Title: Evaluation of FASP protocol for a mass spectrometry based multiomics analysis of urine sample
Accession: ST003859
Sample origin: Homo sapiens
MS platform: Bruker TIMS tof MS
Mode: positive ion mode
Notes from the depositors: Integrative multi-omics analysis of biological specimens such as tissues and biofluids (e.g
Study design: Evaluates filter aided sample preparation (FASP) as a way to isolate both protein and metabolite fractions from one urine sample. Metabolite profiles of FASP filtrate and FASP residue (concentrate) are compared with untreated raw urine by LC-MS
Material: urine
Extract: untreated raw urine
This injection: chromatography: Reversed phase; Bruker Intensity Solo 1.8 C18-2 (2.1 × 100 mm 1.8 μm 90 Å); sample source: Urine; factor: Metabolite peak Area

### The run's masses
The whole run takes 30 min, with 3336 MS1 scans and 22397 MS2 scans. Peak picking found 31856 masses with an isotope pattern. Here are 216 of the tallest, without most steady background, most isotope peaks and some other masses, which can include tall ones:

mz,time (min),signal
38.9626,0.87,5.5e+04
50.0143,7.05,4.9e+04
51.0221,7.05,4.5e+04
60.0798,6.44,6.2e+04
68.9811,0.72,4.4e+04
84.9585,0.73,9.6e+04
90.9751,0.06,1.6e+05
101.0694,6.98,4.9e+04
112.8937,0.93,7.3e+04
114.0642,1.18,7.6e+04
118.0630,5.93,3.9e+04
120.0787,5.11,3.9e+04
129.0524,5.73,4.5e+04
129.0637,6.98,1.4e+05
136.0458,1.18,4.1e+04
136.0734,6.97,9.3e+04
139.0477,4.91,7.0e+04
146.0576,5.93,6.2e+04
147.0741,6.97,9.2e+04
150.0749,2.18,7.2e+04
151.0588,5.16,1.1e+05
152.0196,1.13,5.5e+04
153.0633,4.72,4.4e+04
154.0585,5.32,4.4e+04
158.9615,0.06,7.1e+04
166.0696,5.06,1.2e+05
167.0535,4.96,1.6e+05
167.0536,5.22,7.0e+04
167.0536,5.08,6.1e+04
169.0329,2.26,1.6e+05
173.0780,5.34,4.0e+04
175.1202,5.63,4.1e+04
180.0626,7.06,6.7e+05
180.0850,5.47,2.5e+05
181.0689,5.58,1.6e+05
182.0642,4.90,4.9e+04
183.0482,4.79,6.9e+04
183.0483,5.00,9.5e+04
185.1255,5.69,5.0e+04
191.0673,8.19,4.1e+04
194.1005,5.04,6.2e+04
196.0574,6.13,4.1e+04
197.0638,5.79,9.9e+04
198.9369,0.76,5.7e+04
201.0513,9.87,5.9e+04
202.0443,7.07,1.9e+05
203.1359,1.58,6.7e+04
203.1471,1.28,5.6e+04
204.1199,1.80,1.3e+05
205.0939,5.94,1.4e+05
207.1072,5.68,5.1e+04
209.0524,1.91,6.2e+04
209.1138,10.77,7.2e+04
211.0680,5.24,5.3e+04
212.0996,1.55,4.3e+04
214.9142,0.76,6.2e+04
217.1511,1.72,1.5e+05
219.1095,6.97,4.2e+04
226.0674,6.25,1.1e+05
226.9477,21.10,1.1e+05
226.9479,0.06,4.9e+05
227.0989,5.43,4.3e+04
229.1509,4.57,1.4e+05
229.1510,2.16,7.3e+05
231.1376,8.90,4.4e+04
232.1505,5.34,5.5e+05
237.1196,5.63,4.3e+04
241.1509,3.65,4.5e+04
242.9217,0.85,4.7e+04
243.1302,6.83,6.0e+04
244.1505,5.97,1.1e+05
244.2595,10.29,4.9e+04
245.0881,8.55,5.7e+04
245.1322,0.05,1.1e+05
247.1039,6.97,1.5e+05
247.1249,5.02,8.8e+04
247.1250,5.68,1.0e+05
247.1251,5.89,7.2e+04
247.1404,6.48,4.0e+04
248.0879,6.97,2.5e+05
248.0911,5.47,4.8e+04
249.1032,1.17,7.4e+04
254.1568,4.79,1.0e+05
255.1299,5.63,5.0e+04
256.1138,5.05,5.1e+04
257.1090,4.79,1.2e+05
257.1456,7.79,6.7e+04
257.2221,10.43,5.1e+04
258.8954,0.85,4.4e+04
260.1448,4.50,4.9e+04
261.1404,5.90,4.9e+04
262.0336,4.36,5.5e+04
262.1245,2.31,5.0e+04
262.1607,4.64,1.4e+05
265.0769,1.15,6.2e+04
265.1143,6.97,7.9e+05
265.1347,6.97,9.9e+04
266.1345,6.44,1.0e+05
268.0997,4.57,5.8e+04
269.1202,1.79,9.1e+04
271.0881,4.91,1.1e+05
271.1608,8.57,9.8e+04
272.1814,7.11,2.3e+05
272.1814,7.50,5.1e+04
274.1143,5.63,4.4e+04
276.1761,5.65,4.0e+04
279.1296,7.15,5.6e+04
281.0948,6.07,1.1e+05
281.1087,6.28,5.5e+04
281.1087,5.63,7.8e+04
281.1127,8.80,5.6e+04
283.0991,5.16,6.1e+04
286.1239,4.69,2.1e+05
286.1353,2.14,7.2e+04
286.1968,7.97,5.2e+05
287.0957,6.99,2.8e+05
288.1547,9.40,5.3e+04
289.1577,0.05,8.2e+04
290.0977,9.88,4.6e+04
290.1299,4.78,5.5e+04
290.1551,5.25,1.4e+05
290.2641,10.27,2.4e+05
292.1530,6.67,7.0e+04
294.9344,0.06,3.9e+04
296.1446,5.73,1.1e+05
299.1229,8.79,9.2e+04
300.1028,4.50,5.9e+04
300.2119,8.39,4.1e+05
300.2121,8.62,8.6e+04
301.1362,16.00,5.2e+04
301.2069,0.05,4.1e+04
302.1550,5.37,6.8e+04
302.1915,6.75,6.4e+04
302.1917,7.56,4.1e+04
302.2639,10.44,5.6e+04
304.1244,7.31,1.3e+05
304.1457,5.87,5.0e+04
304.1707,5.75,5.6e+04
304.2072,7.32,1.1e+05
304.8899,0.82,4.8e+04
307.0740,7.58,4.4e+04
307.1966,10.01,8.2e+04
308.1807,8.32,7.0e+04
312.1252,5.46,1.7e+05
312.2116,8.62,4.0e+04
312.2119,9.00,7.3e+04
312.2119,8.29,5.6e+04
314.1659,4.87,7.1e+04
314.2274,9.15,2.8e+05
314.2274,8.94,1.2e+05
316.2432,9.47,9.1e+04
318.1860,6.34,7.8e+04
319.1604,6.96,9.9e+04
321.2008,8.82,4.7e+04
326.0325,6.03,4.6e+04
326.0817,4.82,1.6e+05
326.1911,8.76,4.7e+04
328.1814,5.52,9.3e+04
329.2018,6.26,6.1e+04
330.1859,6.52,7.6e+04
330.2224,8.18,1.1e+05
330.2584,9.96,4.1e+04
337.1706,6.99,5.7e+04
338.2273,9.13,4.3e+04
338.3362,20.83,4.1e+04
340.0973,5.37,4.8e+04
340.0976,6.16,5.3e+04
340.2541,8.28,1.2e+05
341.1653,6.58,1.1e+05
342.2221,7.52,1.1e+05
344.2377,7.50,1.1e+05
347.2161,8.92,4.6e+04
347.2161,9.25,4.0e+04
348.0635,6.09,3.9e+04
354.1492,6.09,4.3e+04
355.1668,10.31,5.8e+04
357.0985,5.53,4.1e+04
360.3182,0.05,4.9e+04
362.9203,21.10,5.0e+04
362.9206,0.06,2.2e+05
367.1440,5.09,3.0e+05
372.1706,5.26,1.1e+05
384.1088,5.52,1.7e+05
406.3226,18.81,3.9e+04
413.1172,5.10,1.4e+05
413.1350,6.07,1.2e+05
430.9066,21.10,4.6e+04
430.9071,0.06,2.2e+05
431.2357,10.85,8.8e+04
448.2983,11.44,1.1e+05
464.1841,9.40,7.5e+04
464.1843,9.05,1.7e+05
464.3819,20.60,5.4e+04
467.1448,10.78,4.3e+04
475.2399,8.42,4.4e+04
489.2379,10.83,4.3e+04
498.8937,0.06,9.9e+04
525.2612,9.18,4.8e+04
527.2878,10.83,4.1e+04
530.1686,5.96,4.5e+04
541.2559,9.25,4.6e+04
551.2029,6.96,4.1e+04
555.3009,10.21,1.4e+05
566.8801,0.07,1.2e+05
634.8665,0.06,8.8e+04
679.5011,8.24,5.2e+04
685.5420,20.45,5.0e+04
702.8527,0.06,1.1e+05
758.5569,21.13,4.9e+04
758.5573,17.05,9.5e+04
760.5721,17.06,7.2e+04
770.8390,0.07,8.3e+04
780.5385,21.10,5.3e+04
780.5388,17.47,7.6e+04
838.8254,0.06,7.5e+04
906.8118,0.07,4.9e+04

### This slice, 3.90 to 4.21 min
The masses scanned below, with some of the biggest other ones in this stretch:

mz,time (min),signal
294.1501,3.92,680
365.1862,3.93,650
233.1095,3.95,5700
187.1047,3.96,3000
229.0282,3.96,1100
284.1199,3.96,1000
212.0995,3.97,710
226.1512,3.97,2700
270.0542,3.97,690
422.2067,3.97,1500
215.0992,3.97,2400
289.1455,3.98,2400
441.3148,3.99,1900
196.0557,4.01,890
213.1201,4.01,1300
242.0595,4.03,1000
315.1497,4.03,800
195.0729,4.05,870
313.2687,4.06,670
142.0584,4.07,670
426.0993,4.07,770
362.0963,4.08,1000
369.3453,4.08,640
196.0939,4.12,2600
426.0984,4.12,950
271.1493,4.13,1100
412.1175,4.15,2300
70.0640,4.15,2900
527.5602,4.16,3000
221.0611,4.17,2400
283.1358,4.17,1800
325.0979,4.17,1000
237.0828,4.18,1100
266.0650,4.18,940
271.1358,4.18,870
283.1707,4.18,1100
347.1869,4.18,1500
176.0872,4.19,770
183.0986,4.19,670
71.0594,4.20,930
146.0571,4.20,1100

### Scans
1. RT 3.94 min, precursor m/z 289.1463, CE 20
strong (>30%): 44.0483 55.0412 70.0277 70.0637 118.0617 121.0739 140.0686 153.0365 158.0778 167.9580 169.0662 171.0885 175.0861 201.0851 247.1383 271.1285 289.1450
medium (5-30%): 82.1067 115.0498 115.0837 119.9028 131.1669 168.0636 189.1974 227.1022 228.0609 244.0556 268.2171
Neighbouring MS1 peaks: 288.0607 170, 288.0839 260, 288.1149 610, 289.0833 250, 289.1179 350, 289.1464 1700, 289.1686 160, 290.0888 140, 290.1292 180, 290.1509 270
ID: Precursor loses C2H2O to 247.1383. Small ions: 70.0637 C4H8N+, 70.0277 C3H4NO+, 44.0483 C2H6N+. Often a marker: 70.0637 (proline immonium); isomers are possible.

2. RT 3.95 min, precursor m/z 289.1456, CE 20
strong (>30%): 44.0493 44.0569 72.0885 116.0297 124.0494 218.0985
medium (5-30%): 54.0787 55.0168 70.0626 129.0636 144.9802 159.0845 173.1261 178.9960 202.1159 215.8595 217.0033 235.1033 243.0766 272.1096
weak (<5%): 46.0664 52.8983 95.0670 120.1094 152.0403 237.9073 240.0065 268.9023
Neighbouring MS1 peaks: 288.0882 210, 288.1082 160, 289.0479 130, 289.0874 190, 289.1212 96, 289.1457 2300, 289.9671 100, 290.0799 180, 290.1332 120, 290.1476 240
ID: Small ions: 55.0168 C3H3O+, 44.0493 C2H6N+.

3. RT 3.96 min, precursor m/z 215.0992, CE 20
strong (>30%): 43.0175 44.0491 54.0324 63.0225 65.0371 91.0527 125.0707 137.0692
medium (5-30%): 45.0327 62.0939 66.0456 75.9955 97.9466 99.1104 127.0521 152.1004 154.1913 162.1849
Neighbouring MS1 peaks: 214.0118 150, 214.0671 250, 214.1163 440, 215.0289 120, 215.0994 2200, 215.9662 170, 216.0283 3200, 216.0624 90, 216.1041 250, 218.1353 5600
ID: Small ions: 54.0324 C3H4N+, 45.0327 C2H5O+, 44.0491 C2H6N+, 43.0175 C2H3O+. Formula candidates: C9H15N2O4+, score 0.31.

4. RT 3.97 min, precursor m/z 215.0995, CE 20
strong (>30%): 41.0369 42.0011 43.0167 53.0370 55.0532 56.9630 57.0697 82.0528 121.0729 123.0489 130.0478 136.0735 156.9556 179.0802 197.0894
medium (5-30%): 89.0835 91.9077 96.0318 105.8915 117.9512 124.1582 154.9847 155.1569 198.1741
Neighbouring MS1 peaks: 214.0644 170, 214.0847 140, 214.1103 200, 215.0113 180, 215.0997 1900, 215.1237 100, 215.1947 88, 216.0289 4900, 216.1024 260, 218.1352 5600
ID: Precursor loses H2O to 197.0894, 2 H2O to 179.0802. Formula candidates: C9H15N2O4+, score 0.73. Top candidate: [M+H]+ of C9H14N2O4. Under C9H15N2O4+: assigned ions: 197.0894 C9H13N2O3+, 179.0802 C9H11N2O2+, 136.0735 C8H10NO+, 130.0478 C5H8NO3+, 57.0697 C4H9+, 55.0532 C4H7+, 53.0370 C4H5+, 43.0167 C2H3O+, 41.0369 C3H5+.

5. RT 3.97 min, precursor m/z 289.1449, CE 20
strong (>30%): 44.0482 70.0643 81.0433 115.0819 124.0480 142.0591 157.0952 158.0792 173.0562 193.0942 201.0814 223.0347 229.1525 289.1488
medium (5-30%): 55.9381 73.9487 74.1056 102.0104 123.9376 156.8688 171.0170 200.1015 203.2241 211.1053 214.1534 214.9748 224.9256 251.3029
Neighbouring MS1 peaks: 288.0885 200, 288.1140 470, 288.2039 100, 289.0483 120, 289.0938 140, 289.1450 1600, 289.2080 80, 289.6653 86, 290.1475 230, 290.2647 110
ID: Small ions: 70.0643 C4H8N+, 44.0482 C2H6N+. Often a marker: 70.0643 (proline immonium); isomers are possible.

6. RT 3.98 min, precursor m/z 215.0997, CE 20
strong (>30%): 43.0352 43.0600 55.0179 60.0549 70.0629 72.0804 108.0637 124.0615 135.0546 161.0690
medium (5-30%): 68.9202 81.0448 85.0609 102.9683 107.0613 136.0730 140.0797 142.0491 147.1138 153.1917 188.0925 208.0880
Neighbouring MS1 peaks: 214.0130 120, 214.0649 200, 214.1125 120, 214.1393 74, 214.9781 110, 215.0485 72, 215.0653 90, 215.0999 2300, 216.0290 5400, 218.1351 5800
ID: Precursor loses 3 H2O to 161.0690. Small ions: 108.0637 C3H10NO3+, 72.0804 C4H10N+, 70.0629 C4H8N+. Often a marker: 70.0629 (proline immonium); isomers are possible.

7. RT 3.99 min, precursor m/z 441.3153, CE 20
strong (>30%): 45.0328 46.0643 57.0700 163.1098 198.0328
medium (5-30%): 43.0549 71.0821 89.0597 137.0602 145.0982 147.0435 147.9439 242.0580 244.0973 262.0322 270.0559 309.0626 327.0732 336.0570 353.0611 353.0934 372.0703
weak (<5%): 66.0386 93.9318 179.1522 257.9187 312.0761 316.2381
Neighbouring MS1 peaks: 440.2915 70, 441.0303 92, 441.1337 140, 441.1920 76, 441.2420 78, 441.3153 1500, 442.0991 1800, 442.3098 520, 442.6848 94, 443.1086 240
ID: Small ions: 89.0597 C4H9O2+, 57.0700 C4H9+, 46.0643 C2H8N+, 45.0328 C2H5O+, 43.0549 C3H7+. Often a marker: 89.0597 (polyethylene glycol unit); isomers are possible. The spectrum may be mixed.

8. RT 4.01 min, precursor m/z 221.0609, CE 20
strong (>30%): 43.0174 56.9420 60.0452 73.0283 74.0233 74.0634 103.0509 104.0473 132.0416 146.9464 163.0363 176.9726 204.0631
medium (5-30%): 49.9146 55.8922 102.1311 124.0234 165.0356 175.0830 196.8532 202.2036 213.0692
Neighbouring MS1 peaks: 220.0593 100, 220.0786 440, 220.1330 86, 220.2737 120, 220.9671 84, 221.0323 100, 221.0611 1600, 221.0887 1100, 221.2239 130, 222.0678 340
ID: Ion C7H10N4NaO3+, likely [M+Na]+ of C7H10N4O3; structure open. This ion alone may not settle the call. The spectrum may be mixed.
Assigned peaks:
43.0174 = C2H3O+
60.0452 = C2H6NO+
73.0283 = C3H5O2+
74.0233 = C2H4NO2+
132.0416 = C6H7NNaO+ loss of CH3N3O2
165.0356 = C4H6N4NaO2+ loss of C3H4O

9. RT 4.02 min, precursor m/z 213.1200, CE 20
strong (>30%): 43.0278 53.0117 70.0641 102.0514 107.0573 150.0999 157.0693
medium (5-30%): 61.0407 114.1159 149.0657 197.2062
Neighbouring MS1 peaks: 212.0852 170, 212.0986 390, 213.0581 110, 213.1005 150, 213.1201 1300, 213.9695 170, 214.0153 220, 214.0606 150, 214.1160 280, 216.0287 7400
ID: Best ion formula, uncertain: C10H17N2O3+. This ion alone may not settle the call.
Assigned peaks:
53.0117 = C2HN2+
70.0641 = C4H8N+

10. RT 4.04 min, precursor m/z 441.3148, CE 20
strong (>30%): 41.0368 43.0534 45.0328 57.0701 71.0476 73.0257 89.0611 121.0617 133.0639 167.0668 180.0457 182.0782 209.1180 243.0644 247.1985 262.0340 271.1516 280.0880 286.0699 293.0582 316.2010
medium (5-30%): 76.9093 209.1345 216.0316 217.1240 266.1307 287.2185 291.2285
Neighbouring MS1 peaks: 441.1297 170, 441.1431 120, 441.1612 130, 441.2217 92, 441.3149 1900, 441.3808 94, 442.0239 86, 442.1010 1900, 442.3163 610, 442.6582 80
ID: Small ions: 89.0611 C4H9O2+, 57.0701 C4H9+, 45.0328 C2H5O+, 43.0534 C3H7+, 41.0368 C3H5+. Often a marker: 89.0611 (polyethylene glycol unit); isomers are possible. The spectrum may be mixed.

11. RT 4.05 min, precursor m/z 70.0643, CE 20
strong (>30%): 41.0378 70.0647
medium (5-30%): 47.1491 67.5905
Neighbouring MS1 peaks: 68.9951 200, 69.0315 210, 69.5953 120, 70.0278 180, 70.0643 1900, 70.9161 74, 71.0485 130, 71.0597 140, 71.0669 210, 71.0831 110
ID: Best ion formula, uncertain: C4H8N+. A better scan would help confirm this.
Assigned peaks:
41.0378 = C3H5+ loss of CH3N
70.0647 = C4H8N+ (precursor)

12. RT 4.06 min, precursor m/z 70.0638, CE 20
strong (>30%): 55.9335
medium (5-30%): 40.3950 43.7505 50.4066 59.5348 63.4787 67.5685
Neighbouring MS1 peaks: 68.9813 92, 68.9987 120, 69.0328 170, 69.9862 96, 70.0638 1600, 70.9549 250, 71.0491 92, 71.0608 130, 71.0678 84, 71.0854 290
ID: Best ion formula, uncertain: C4H8N+. A better scan would help confirm this. Some main peaks are unassigned, so the spectrum may be mixed.

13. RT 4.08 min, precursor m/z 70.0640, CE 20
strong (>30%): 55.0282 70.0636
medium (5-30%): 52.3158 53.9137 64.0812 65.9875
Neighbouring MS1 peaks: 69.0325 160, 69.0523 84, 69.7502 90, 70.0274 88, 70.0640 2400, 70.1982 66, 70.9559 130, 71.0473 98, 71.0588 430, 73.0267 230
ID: Best ion formula, uncertain: C4H8N+. A better scan would help confirm this.

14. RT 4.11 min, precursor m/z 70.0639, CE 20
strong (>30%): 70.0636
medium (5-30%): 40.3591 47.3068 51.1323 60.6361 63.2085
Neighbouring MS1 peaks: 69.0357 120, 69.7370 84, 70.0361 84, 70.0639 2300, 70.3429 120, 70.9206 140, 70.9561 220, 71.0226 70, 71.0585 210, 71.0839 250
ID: Best ion formula, uncertain: C4H8N+. A better scan would help confirm this.

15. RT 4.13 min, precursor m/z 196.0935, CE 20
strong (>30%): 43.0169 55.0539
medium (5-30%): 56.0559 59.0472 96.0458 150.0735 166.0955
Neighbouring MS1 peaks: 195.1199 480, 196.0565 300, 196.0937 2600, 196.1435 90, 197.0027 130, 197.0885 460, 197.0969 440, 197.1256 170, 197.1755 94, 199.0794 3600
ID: Best ion formula, uncertain: C10H14NO3+.
Assigned peaks:
43.0169 = C2H3O+
55.0539 = C4H7+
59.0472 = C3H7O+
96.0458 = C5H6NO+

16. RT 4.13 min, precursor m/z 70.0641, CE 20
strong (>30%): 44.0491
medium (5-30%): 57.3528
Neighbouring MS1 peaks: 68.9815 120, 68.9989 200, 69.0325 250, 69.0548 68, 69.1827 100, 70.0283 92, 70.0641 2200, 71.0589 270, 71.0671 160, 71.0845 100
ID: Best ion formula, uncertain: C4H8N+. A better scan would help confirm this.
Assigned peaks:
44.0491 = C2H6N+ loss of C2H2

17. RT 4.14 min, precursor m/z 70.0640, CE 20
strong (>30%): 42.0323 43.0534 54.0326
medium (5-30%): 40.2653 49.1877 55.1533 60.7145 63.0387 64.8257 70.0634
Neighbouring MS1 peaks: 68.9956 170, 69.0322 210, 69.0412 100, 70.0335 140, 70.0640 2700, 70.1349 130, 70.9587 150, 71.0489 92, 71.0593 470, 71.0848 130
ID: Best ion formula, uncertain: C4H8N+. A better scan would help confirm this.
Chance of each structure for C4H7N [M+H]+:
2-methylcyclopropan-1-imine, CC1CC1=N: 0.12
2-methylideneazetidine, C=C1CCN1: 0.04
1-Pyrroline, C1=NCCC1: 0.03
Butyronitrile, CCCC#N: 0.03
something else: 0.78
Assigned peaks:
42.0323 = C2H4N+ loss of C2H4
43.0534 = C3H7+ loss of HCN
54.0326 = C3H4N+ loss of CH4
70.0634 = C4H8N+ (precursor)

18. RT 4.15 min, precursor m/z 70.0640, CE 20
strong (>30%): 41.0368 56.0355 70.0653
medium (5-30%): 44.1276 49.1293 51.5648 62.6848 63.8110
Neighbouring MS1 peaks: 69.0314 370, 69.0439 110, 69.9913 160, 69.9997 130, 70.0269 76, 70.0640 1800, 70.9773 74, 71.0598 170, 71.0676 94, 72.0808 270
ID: Best ion formula, uncertain: C4H8N+. A better scan would help confirm this. Some main peaks are unassigned, so the spectrum may be mixed.

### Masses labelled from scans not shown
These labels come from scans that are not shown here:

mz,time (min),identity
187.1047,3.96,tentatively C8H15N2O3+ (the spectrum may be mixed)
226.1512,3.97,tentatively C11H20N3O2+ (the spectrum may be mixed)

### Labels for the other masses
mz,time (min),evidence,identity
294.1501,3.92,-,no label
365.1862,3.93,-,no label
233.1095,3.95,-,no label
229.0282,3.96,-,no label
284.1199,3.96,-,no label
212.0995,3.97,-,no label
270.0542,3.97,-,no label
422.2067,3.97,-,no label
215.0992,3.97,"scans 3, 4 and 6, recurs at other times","no label (perhaps background, or a peak's tail)"
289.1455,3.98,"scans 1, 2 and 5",no label
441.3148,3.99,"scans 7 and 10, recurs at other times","no label (perhaps background, or a peak's tail)"
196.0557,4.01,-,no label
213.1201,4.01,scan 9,tentatively C10H17N2O3+
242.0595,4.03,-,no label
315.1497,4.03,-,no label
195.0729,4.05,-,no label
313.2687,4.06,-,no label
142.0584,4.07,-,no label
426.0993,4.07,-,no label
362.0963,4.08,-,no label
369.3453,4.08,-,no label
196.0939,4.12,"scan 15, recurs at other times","tentatively C10H14NO3+ (perhaps background, or a peak's tail)"
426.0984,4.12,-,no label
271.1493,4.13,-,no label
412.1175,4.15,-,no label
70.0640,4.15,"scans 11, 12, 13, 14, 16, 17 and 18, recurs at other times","tentatively C4H8N+ (perhaps background, or a peak's tail)"
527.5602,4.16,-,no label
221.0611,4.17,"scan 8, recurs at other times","probably C7H10N4O3 [M+Na]+ (the spectrum may be mixed) (perhaps background, or a peak's tail)"
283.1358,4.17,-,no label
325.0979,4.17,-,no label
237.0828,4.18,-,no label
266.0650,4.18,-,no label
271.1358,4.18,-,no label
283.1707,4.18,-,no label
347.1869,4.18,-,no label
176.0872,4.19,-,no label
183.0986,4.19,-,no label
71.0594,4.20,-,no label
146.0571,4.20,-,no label